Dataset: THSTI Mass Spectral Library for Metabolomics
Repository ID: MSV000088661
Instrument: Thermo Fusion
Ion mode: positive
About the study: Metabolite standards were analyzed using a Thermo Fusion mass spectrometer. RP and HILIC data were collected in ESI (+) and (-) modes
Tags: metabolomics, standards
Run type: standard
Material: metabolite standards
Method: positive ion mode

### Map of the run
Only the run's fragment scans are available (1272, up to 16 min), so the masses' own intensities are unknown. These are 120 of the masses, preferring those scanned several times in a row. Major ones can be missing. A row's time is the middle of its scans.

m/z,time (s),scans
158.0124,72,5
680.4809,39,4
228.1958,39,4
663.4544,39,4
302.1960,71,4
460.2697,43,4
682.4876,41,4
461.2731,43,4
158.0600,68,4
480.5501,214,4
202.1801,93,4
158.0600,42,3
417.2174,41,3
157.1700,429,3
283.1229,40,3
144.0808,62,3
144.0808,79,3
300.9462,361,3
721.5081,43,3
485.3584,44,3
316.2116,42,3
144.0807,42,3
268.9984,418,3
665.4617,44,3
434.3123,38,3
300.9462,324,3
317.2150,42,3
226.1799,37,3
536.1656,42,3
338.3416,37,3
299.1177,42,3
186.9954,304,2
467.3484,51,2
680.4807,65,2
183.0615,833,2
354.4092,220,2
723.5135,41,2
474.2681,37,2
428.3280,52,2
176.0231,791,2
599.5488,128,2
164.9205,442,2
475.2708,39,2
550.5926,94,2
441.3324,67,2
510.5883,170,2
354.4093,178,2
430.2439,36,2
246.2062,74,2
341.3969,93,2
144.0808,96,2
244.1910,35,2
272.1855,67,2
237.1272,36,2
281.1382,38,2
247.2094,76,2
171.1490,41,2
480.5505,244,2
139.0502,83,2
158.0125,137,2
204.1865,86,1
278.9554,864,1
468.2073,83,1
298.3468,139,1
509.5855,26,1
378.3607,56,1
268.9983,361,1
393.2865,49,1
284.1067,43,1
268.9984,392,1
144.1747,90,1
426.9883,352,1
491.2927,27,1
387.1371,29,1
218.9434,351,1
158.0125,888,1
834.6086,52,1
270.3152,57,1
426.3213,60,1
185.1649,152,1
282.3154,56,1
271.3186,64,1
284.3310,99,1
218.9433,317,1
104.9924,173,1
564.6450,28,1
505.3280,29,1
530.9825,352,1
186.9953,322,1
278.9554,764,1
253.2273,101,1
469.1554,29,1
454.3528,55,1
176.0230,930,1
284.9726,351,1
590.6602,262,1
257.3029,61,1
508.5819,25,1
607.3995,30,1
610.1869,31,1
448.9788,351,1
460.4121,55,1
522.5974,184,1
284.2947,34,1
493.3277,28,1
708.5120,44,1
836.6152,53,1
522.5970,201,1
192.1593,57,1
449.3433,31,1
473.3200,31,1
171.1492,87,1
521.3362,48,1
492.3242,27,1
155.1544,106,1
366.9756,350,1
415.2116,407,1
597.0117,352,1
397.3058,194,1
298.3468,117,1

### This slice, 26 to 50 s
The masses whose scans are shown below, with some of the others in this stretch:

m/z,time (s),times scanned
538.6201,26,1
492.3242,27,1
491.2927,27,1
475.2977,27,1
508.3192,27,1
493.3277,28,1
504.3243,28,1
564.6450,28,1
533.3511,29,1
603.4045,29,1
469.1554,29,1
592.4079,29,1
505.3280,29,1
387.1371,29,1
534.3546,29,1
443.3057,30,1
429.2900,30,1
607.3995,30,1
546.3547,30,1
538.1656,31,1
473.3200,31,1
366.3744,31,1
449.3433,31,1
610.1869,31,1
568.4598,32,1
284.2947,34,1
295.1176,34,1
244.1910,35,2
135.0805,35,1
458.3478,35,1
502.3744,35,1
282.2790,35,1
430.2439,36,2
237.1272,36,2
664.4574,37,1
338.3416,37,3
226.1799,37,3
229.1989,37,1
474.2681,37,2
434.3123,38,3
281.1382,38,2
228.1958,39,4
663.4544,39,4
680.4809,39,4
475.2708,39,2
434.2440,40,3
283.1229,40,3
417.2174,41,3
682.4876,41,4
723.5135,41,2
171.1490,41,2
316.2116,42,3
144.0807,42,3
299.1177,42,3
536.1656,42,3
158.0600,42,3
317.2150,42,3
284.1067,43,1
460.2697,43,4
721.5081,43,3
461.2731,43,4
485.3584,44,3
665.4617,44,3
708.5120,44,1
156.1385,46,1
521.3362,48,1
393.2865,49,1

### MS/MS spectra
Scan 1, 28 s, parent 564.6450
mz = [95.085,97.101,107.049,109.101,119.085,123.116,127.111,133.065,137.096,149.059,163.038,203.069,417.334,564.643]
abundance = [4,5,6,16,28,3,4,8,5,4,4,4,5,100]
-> Best ion formula, uncertain: C39H82N+.

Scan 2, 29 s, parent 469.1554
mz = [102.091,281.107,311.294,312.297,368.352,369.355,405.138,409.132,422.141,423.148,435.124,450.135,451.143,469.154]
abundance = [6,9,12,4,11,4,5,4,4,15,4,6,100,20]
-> The ion is best explained as C21H19F2N8O3+.
Fragment ions: m/z 102.091 C5H12NO+; m/z 405.138 C20H15F2N8+ loss of CH2O2 + H2O; m/z 423.148 C20H17F2N8O+ loss of CH2O2; m/z 451.143 C21H17F2N8O2+ loss of H2O; m/z 469.154 C21H19F2N8O3+ precursor

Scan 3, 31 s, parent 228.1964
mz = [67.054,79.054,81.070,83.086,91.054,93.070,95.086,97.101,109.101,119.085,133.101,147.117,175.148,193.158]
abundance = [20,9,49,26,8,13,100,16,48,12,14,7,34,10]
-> The ion is C13H26NO2+.
Fragment ions: m/z 67.054 C5H7+; m/z 79.054 C6H7+; m/z 81.070 C6H9+; m/z 83.086 C6H11+; m/z 91.054 C7H7+; m/z 93.070 C7H9+; m/z 95.086 C7H11+; m/z 97.101 C7H13+; m/z 109.101 C8H13+; m/z 119.085 C9H11+; m/z 133.101 C10H13+; m/z 147.117 C11H15+; m/z 175.148 C13H19+ loss of 2 H2O + NH3; m/z 193.158 C13H21O+ loss of H2O + NH3

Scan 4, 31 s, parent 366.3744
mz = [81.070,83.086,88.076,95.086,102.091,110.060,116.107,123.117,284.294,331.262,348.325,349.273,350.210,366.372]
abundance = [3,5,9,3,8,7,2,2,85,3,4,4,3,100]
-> [M+H]+ of C24H47NO; probably N-cyclohexyloctadecanamide, CCCCCCCCCCCCCCCCCC(=O)NC1CCCCC1 or a near isomer.
Fragment ions: m/z 83.086 C6H11+; m/z 88.076 C4H10NO+; m/z 102.091 C5H12NO+; m/z 284.294 C18H38NO+ loss of C6H10; m/z 366.372 C24H48NO+ precursor

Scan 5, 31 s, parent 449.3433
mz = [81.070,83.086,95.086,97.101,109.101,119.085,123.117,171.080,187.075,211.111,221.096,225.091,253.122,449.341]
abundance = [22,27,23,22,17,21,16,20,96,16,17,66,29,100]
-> Best ion formula, uncertain: C31H45O2+.
Fragment ions: m/z 81.070 C6H9+; m/z 83.086 C6H11+; m/z 95.086 C7H11+; m/z 97.101 C7H13+; m/z 109.101 C8H13+; m/z 119.085 C9H11+; m/z 123.117 C9H15+; m/z 171.080 C12H11O+; m/z 187.075 C12H11O2+; m/z 211.111 C15H15O+; m/z 221.096 C16H13O+; m/z 225.091 C15H13O2+; m/z 253.122 C17H17O2+; m/z 449.341 C31H45O2+ precursor

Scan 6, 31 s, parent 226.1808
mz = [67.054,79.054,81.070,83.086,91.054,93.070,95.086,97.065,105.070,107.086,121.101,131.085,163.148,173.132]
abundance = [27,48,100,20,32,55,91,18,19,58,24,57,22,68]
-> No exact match. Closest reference: Brassylic acid, O=C(O)CCCCCCCCCCCC(=O)O ([M+H-H2O]+ 227.1642), shifted by -0.9840 (+HN -O). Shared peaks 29, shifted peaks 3. That gives C13H24NO2+. Probably O replaced by NH (such as acid to amide); the site is not known. Treat the relationship as a lead only.
Fragment ions: m/z 79.054 C6H7+; m/z 81.070 C6H9+; m/z 83.086 C6H11+; m/z 91.054 C7H7+; m/z 93.070 C7H9+; m/z 95.086 C7H11+; m/z 97.065 C6H9O+; m/z 105.070 C8H9+; m/z 107.086 C8H11+; m/z 121.101 C9H13+; m/z 131.085 C10H11+; m/z 163.148 C12H19+ loss of CH5NO2; m/z 173.132 C13H17+ loss of 2 H2O + NH3

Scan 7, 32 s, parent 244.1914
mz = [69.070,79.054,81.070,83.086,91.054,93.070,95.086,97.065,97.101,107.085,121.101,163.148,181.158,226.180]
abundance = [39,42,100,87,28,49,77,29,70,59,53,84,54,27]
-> The ion is C13H26NO3+.
Fragment ions: m/z 69.070 C5H9+; m/z 79.054 C6H7+; m/z 81.070 C6H9+; m/z 83.086 C6H11+; m/z 91.054 C7H7+; m/z 93.070 C7H9+; m/z 95.086 C7H11+; m/z 97.065 C6H9O+; m/z 97.101 C7H13+; m/z 107.085 C8H11+; m/z 121.101 C9H13+; m/z 163.148 C12H19+; m/z 181.158 C12H21O+ loss of CH5NO2; m/z 226.180 C13H24NO2+ loss of H2O

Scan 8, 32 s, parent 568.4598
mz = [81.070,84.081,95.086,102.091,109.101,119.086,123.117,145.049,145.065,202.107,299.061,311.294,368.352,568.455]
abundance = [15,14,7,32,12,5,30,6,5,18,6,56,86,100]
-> Ion C33H62NO6+, likely [M+H]+ of C33H61NO6; structure open.
Ranked candidates for C33H61NO6 [M+H]+: CCCCCCCCCCCCCCCCCC(=O)OCCN1C(C)(C)CC(OC(=O)CCC(=O)O)CC1(C)C (in silico) (0.22); other (0.78)
Fragment ions: m/z 81.070 C6H9+; m/z 84.081 C5H10N+; m/z 95.086 C7H11+; m/z 102.091 C5H12NO+; m/z 109.101 C8H13+; m/z 119.086 C9H11+; m/z 123.117 C9H15+; m/z 145.049 C6H9O4+; m/z 145.065 C10H9O+; m/z 202.107 C9H16NO4+; m/z 311.294 C20H39O2+; m/z 368.352 C23H46NO2+; m/z 568.455 C33H62NO6+ precursor

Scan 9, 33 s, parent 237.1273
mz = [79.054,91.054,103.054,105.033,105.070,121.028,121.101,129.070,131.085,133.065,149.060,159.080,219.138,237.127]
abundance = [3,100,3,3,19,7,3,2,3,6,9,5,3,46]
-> The ion is C17H17O+.
Fragment ions: m/z 91.054 C7H7+; m/z 105.070 C8H9+; m/z 133.065 C9H9O+; m/z 159.080 C11H11O+ loss of C6H6; m/z 237.127 C17H17O+ precursor

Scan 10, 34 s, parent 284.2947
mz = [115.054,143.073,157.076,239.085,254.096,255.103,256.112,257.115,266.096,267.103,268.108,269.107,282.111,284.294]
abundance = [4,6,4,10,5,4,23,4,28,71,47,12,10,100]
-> Best ion formula, uncertain: C18H38NO+. Possibly formed in the source.

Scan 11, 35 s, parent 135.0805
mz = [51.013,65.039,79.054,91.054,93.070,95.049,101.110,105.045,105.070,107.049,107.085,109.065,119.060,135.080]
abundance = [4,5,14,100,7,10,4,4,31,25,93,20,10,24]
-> The ion is C9H11O+.
Fragment ions: m/z 65.039 C5H5+ loss of C4H6O; m/z 79.054 C6H7+ loss of C3H4O; m/z 91.054 C7H7+ loss of C2H4O; m/z 93.070 C7H9+ loss of C2H2O; m/z 95.049 C6H7O+ loss of C3H4; m/z 105.070 C8H9+ loss of CH2O; m/z 107.049 C7H7O+ loss of C2H4; m/z 107.085 C8H11+ loss of CO; m/z 109.065 C7H9O+ loss of C2H2; m/z 135.080 C9H11O+ precursor

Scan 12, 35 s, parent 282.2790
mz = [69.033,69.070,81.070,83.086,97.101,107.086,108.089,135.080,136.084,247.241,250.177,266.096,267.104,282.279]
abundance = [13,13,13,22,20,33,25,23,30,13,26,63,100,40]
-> Best ion formula, uncertain: C18H36NO+. Possibly formed in the source.

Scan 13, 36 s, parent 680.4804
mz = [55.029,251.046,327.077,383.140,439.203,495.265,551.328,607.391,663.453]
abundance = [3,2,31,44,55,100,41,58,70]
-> Likely Tris(2,4-di-tert-butylphenyl)phosphate, CC(C)(C)c1ccc(OP(=O)(Oc2ccc(C(C)(C)C)cc2C(C)(C)C)Oc2ccc(C(C)(C)C)cc2C(C)(C)C)c(C(C)(C)C)c1 (C42H63O4P, [M+NH4]+).
Ranked candidates for C42H63O4P [M+NH4]+: Tris(2,4-di-tert-butylphenyl)phosphate, CC(C)(C)c1ccc(OP(=O)(Oc2ccc(C(C)(C)C)cc2C(C)(C)C)Oc2ccc(C(C)(C)C)cc2C(C)(C)C)c(C(C)(C)C)c1 (0.84); other (0.16)
Fragment ions: m/z 327.077 C18H16O4P+; m/z 383.140 C22H24O4P+; m/z 439.203 C26H32O4P+; m/z 495.265 C30H40O4P+; m/z 551.328 C34H48O4P+; m/z 607.391 C38H56O4P+ loss of C4H11N; m/z 663.453 C42H64O4P+ loss of NH3

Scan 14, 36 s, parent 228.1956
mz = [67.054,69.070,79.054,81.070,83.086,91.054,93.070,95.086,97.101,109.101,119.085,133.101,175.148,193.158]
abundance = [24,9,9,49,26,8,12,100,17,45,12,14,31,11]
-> The ion is C13H26NO2+.
Fragment ions: m/z 67.054 C5H7+; m/z 69.070 C5H9+; m/z 79.054 C6H7+; m/z 81.070 C6H9+; m/z 83.086 C6H11+; m/z 91.054 C7H7+; m/z 93.070 C7H9+; m/z 95.086 C7H11+; m/z 97.101 C7H13+; m/z 109.101 C8H13+; m/z 119.085 C9H11+; m/z 133.101 C10H13+; m/z 175.148 C13H19+ loss of 2 H2O + NH3; m/z 193.158 C13H21O+ loss of H2O + NH3

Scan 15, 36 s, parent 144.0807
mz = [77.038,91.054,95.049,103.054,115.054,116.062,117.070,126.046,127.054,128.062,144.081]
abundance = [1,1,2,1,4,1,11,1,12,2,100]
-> The ion is C10H10N+.
Fragment ions: m/z 77.038 C6H5+ loss of C4H5N; m/z 91.054 C7H7+ loss of C3H3N; m/z 103.054 C8H7+ loss of C2H3N; m/z 115.054 C9H7+ loss of CH3N; m/z 117.070 C9H9+ loss of HCN; m/z 126.046 C10H6+•; m/z 127.054 C10H7+ loss of NH3; m/z 128.062 C10H8+•; m/z 144.081 C10H10N+ precursor

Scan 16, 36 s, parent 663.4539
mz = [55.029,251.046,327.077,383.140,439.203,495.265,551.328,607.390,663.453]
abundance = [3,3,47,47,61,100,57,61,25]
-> Elutes with scan 13, and together they fit one molecule, C42H63O4P, as [M+NH4]+ there and [M+H]+ here. Formula C42H63O4P, ion [M+H]+. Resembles Tris(2,4-di-tert-butylphenyl)phosphate (CC(C)(C)c1ccc(OP(=O)(Oc2ccc(C(C)(C)C)cc2C(C)(C)C)Oc2ccc(C(C)(C)C)cc2C(C)(C)C)c(C(C)(C)C)c1) but not peak for peak; possibly an isomer.
Fragment ions: m/z 383.140 C22H24O4P+; m/z 439.203 C26H32O4P+; m/z 495.265 C30H40O4P+; m/z 551.328 C34H48O4P+; m/z 607.390 C38H56O4P+ loss of C4H8; m/z 663.453 C42H64O4P+ precursor

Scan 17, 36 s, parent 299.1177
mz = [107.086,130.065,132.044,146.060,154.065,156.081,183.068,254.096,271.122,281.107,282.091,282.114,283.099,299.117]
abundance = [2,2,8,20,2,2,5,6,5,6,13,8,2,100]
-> Ion C20H15N2O+, likely [M+H]+ of C20H14N2O; structure open.
Fragment ions: m/z 130.065 C9H8N+; m/z 132.044 C8H6NO+; m/z 146.060 C9H8NO+; m/z 154.065 C11H8N+; m/z 156.081 C11H10N+; m/z 183.068 C12H9NO+•; m/z 254.096 C19H12N+ loss of CH3NO; m/z 271.122 C19H15N2+ loss of CO; m/z 281.107 C20H13N2+ loss of H2O; m/z 282.091 C20H12NO+ loss of NH3; m/z 282.114 C20H14N2+•; m/z 299.117 C20H15N2O+ precursor

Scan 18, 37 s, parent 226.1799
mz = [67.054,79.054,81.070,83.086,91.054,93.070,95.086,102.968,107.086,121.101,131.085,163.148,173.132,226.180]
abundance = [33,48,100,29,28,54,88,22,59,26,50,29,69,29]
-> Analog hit: Brassylic acid | O=C(O)CCCCCCCCCCCC(=O)O | [M+H-H2O]+ | delta -0.9840 | +HN -O. (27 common, 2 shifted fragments) Ion formula C13H24NO2+. Likely change: O replaced by NH (such as acid to amide). The link is tentative.
Fragment ions: m/z 79.054 C6H7+; m/z 81.070 C6H9+; m/z 83.086 C6H11+; m/z 91.054 C7H7+; m/z 93.070 C7H9+; m/z 95.086 C7H11+; m/z 107.086 C8H11+; m/z 121.101 C9H13+; m/z 131.085 C10H11+; m/z 163.148 C12H19+ loss of CH5NO2; m/z 173.132 C13H17+ loss of 2 H2O + NH3; m/z 226.180 C13H24NO2+ precursor

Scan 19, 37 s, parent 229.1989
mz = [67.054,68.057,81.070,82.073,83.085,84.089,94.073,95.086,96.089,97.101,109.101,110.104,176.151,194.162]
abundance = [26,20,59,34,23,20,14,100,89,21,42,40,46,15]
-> The ion is C13H26NO2+. The selected precursor is its M+1 isotope peak.

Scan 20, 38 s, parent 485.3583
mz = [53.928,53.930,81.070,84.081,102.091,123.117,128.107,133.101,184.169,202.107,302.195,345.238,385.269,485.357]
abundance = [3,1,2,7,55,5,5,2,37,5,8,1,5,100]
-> Ion C26H49N2O6+, likely [M+H]+ of C26H48N2O6; structure open.
Ranked candidates for C26H48N2O6 [M+H]+: CC1(C)CC(OC(=O)CCC(=O)OC2CC(C)(C)N(CCO)C(C)(C)C2)CC(C)(C)N1CCO (0.49); CCON1C(C)(C)CC(OC(=O)CCC(=O)OC2CC(C)(C)N(OCC)C(C)(C)C2)CC1(C)C (0.05); other (0.46)
Fragment ions: m/z 84.081 C5H10N+; m/z 102.091 C5H12NO+; m/z 123.117 C9H15+; m/z 128.107 C7H14NO+; m/z 133.101 C10H13+; m/z 184.169 C11H22NO+; m/z 202.107 C9H16NO4+; m/z 302.195 C15H28NO5+; m/z 385.269 C20H37N2O5+; m/z 485.357 C26H49N2O6+ precursor

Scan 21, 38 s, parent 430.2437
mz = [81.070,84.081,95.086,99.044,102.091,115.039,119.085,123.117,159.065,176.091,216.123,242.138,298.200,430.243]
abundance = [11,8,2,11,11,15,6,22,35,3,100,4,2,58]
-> The ion is C21H36NO8+.
Fragment ions: m/z 81.070 C6H9+; m/z 84.081 C5H10N+; m/z 99.044 C5H7O2+; m/z 102.091 C5H12NO+; m/z 115.039 C5H7O3+; m/z 119.085 C9H11+; m/z 123.117 C9H15+; m/z 159.065 C7H11O4+; m/z 216.123 C10H18NO4+; m/z 242.138 C12H20NO4+; m/z 430.243 C21H36NO8+ precursor

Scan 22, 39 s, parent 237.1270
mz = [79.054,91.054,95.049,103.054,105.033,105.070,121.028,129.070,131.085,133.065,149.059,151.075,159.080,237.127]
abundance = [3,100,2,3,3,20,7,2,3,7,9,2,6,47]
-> The ion is C17H17O+.
Fragment ions: m/z 91.054 C7H7+; m/z 105.070 C8H9+; m/z 133.065 C9H9O+; m/z 159.080 C11H11O+ loss of C6H6; m/z 237.127 C17H17O+ precursor

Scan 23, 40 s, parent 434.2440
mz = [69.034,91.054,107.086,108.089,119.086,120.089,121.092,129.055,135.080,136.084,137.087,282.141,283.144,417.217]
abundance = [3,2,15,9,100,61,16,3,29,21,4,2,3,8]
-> Best formula C26H31N3O3 as [M+H]+; not identified further.
Fragment ions: m/z 107.086 C8H11+; m/z 119.086 C9H11+; m/z 135.080 C9H11O+; m/z 417.217 C26H29N2O3+ loss of NH3

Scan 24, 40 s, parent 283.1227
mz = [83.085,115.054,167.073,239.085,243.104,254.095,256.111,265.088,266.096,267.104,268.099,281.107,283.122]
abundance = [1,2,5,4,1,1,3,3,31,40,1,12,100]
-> Ion C20H15N2+, likely [M+H]+ of C20H14N2; structure open.
Ranked candidates for C20H14N2 [M+H]+: Nc1cc2[nH]c3ccc4ccccc4c3c2c2ccccc12 (0.31); perylene-3,9-diamine, Nc1ccc2c3cccc4c(N)ccc(c5cccc1c52)c43 (0.05); c1ccc2c3c(ccc2c1)Nc1c(ccc2ccccc12)N3 (0.03); other (0.61)
Fragment ions: m/z 115.054 C9H7+; m/z 167.073 C12H9N+•; m/z 239.085 C19H11+ loss of CH4N2; m/z 256.111 C19H14N+ loss of HCN; m/z 266.096 C20H12N+ loss of NH3; m/z 267.104 C20H13N+•; m/z 283.122 C20H15N2+ precursor

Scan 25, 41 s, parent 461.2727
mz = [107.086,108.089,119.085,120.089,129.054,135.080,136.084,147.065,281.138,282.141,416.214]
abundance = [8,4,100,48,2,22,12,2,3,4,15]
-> Best ion formula, uncertain: C26H38NO6+. The selected precursor is its M+1 isotope peak.

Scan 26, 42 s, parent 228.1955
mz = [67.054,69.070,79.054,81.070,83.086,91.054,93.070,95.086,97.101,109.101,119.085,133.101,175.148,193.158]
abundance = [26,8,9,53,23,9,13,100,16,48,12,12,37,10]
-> The ion is C13H26NO2+.
Fragment ions: m/z 67.054 C5H7+; m/z 69.070 C5H9+; m/z 79.054 C6H7+; m/z 81.070 C6H9+; m/z 83.086 C6H11+; m/z 91.054 C7H7+; m/z 93.070 C7H9+; m/z 95.086 C7H11+; m/z 97.101 C7H13+; m/z 109.101 C8H13+; m/z 119.085 C9H11+; m/z 133.101 C10H13+; m/z 175.148 C13H19+ loss of 2 H2O + NH3; m/z 193.158 C13H21O+ loss of H2O + NH3

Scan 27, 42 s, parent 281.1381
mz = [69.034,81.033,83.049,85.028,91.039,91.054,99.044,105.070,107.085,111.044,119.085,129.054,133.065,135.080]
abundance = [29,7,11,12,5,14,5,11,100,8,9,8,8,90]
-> The ion is C15H21O5+.
Ranked candidates for C15H22O6 [M+H-H2O]+: Cc1ccc(C2OC(CO)C(O)C(C(O)CO)O2)cc1C (0.27); Cc1ccc(C2OCC(O)C(C(O)C(O)CO)O2)cc1C (0.09); Cc1ccc(C2OCC(O)C(C(O)C(O)CO)O2)c(C)c1 (0.07); other (0.57)
Fragment ions: m/z 69.034 C4H5O+; m/z 81.033 C5H5O+; m/z 83.049 C5H7O+; m/z 85.028 C4H5O2+; m/z 91.039 C3H7O3+; m/z 91.054 C7H7+; m/z 99.044 C5H7O2+; m/z 105.070 C8H9+; m/z 107.085 C8H11+; m/z 111.044 C6H7O2+; m/z 119.085 C9H11+; m/z 129.054 C6H9O3+; m/z 133.065 C9H9O+; m/z 135.080 C9H11O+

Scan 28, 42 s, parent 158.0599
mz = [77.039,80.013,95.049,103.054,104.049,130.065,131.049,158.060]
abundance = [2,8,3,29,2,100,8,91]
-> The ion is C10H8NO+.
Fragment ions: m/z 80.013 C4H2NO+ loss of C6H6; m/z 103.054 C8H7+ loss of C2HNO; m/z 130.065 C9H8N+ loss of CO; m/z 131.049 C9H7O+ loss of HCN; m/z 158.060 C10H8NO+ precursor

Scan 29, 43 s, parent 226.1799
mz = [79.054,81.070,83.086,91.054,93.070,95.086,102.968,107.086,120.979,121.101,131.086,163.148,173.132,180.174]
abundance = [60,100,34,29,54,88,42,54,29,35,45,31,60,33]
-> The ion is C13H24NO2+.
Fragment ions: m/z 79.054 C6H7+; m/z 81.070 C6H9+; m/z 83.086 C6H11+; m/z 91.054 C7H7+; m/z 93.070 C7H9+; m/z 95.086 C7H11+; m/z 107.086 C8H11+; m/z 121.101 C9H13+; m/z 131.086 C10H11+; m/z 163.148 C12H19+ loss of CH5NO2; m/z 173.132 C13H17+ loss of 2 H2O + NH3; m/z 180.174 C12H22N+ loss of CH2O2

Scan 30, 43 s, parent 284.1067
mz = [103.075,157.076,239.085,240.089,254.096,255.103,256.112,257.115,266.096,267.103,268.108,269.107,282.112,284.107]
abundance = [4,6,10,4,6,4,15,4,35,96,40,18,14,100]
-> Best ion formula, uncertain: C20H14NO+.
Fragment ions: m/z 239.085 C19H11+ loss of CH3NO; m/z 254.096 C19H12N+ loss of CH2O; m/z 256.112 C19H14N+ loss of CO; m/z 266.096 C20H12N+ loss of H2O; m/z 267.103 C20H13N+•; m/z 284.107 C20H14NO+ precursor

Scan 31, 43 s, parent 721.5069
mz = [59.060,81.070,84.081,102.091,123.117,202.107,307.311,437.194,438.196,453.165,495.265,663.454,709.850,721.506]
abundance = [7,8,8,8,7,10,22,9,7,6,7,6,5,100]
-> The ion is C44H70N2O4P+. Another ion of the same compound would help confirm this.
Fragment ions: m/z 59.060 C2H7N2+; m/z 81.070 C6H9+; m/z 84.081 C5H10N+; m/z 102.091 C5H12NO+; m/z 123.117 C9H15+; m/z 307.311 C20H39N2+; m/z 438.196 C26H31O4P+•; m/z 495.265 C30H40O4P+; m/z 663.454 C42H64O4P+ loss of C2H6N2; m/z 721.506 C44H70N2O4P+ precursor

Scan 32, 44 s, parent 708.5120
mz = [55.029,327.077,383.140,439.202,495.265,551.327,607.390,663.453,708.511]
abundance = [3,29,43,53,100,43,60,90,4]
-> Formula candidates: C44H71NO4P+, score 0.21. Precursor loses C2H7N to 663.453.

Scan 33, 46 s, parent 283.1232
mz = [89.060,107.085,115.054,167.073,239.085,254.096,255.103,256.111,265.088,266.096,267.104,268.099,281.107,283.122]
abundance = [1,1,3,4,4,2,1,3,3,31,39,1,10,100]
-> Ion C20H15N2+, likely [M+H]+ of C20H14N2; structure open.
Ranked candidates for C20H14N2 [M+H]+: Nc1cc2[nH]c3ccc4ccccc4c3c2c2ccccc12 (0.31); perylene-3,9-diamine, Nc1ccc2c3cccc4c(N)ccc(c5cccc1c52)c43 (0.05); c1ccc2c3c(ccc2c1)Nc1c(ccc2ccccc12)N3 (0.03); other (0.61)
Fragment ions: m/z 115.054 C9H7+; m/z 167.073 C12H9N+•; m/z 239.085 C19H11+ loss of CH4N2; m/z 254.096 C19H12N+ loss of CH3N; m/z 256.111 C19H14N+ loss of HCN; m/z 266.096 C20H12N+ loss of NH3; m/z 267.104 C20H13N+•; m/z 283.122 C20H15N2+ precursor

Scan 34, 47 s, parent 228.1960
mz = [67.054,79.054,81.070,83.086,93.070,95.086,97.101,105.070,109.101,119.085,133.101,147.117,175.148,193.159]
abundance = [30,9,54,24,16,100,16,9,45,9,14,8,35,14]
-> The ion is C13H26NO2+.
Fragment ions: m/z 67.054 C5H7+; m/z 79.054 C6H7+; m/z 81.070 C6H9+; m/z 83.086 C6H11+; m/z 93.070 C7H9+; m/z 95.086 C7H11+; m/z 97.101 C7H13+; m/z 105.070 C8H9+; m/z 109.101 C8H13+; m/z 119.085 C9H11+; m/z 133.101 C10H13+; m/z 147.117 C11H15+; m/z 175.148 C13H19+ loss of 2 H2O + NH3; m/z 193.159 C13H21O+ loss of H2O + NH3

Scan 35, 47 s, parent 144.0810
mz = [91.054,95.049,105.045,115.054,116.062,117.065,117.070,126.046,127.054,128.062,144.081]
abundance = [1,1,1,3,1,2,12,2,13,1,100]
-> The ion is C10H10N+.
Fragment ions: m/z 91.054 C7H7+ loss of C3H3N; m/z 115.054 C9H7+ loss of CH3N; m/z 117.070 C9H9+ loss of HCN; m/z 126.046 C10H6+•; m/z 127.054 C10H7+ loss of NH3; m/z 144.081 C10H10N+ precursor

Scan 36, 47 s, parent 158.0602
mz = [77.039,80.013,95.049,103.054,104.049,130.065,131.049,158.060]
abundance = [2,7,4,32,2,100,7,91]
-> The ion is C10H8NO+.
Fragment ions: m/z 80.013 C4H2NO+ loss of C6H6; m/z 103.054 C8H7+ loss of C2HNO; m/z 130.065 C9H8N+ loss of CO; m/z 131.049 C9H7O+ loss of HCN; m/z 158.060 C10H8NO+ precursor

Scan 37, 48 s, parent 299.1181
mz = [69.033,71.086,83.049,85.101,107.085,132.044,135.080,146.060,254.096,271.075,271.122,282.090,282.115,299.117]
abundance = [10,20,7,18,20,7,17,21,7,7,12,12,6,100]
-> Ion C20H15N2O+, likely [M+H]+ of C20H14N2O; structure open.
Fragment ions: m/z 69.033 C4H5O+; m/z 83.049 C5H7O+; m/z 132.044 C8H6NO+; m/z 146.060 C9H8NO+; m/z 254.096 C19H12N+ loss of CH3NO; m/z 271.122 C19H15N2+ loss of CO; m/z 282.090 C20H12NO+ loss of NH3; m/z 282.115 C20H14N2+•; m/z 299.117 C20H15N2O+ precursor

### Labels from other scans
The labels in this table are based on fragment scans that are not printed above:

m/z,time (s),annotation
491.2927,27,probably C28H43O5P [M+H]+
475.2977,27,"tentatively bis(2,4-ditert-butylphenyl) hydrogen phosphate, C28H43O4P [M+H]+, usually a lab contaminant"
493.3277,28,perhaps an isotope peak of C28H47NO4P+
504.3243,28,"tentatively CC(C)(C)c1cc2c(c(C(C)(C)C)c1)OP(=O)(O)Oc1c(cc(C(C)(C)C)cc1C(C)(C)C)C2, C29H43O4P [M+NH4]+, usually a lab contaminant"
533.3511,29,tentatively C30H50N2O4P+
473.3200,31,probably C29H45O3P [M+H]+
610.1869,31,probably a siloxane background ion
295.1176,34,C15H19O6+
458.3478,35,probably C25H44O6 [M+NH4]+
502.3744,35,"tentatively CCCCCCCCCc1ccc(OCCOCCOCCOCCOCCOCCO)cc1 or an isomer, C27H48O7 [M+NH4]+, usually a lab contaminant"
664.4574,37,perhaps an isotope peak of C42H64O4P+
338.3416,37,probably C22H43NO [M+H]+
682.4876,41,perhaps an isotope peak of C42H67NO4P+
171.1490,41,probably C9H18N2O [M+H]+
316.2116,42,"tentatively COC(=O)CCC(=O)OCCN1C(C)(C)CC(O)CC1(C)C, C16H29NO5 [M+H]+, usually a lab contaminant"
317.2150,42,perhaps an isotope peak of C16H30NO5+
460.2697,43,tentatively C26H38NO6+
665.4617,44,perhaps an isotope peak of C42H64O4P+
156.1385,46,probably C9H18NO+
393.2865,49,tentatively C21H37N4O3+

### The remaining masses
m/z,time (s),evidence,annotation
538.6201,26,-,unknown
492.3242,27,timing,"probably [M+NH4]+ of the molecule that gives 475.2977 (C28H43O4P), usually a lab contaminant"
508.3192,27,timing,probably [M+NH4]+ of the molecule that gives 491.2927 (C28H43O5P)
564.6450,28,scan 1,tentatively C39H82N+
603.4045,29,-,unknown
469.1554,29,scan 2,C21H19F2N8O3+
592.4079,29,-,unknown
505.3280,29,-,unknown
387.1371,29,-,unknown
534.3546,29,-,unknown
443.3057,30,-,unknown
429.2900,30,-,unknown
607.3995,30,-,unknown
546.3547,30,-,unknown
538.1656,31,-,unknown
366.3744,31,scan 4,"likely N-cyclohexyloctadecanamide or an isomer, C24H47NO [M+H]+, usually a lab contaminant"
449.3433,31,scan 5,tentatively C31H45O2+
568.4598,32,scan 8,probably C33H61NO6 [M+H]+
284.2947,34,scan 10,tentatively C18H38NO+
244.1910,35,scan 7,C13H26NO3+
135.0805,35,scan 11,C9H11O+
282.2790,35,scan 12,tentatively C18H36NO+
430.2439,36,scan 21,C21H36NO8+
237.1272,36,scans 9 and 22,C17H17O+
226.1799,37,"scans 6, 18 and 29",C13H24NO2+
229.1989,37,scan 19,perhaps an isotope peak of C13H26NO2+
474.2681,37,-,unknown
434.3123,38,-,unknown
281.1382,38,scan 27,C15H21O5+
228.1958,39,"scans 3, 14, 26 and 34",C13H26NO2+
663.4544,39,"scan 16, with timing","probably [M+H]+ of the molecule that gives 680.4809 (likely Tris(2,4-di-tert-butylphenyl)phosphate), usually a lab contaminant"
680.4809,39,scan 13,"likely Tris(2,4-di-tert-butylphenyl)phosphate, C42H63O4P [M+NH4]+, usually a lab contaminant"
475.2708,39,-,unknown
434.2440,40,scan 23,probably C26H31N3O3 [M+H]+
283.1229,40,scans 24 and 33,probably C20H14N2 [M+H]+
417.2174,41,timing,probably [M+H-NH3]+ of the molecule that gives 434.2440 (C26H31N3O3)
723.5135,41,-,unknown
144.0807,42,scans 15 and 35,C10H10N+
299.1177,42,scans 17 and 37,probably C20H14N2O [M+H]+
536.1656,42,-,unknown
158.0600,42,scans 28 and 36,C10H8NO+
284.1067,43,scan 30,tentatively C20H14NO+
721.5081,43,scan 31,probably C44H70N2O4P+
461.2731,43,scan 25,perhaps an isotope peak of C26H38NO6+
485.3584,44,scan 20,probably C26H48N2O6 [M+H]+
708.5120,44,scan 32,unknown
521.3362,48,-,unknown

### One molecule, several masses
- At 27 s, 2 masses probably come from one molecule, C28H43O5P: 491.2927 [M+H]+ and 508.3192 [M+NH4]+.
- At 27 s, 2 masses probably come from one molecule, tentatively bis(2,4-ditert-butylphenyl) hydrogen phosphate (C28H43O4P), usually a lab contaminant: 475.2977 [M+H]+ and 492.3242 [M+NH4]+.
- At 39 s, 2 masses probably come from one molecule, likely Tris(2,4-di-tert-butylphenyl)phosphate (C42H63O4P), usually a lab contaminant: 680.4809 [M+NH4]+ and 663.4544 [M+H]+.
- At 40 s, 2 masses probably come from one molecule, C26H31N3O3: 434.2440 [M+H]+ and 417.2174 [M+H-NH3]+.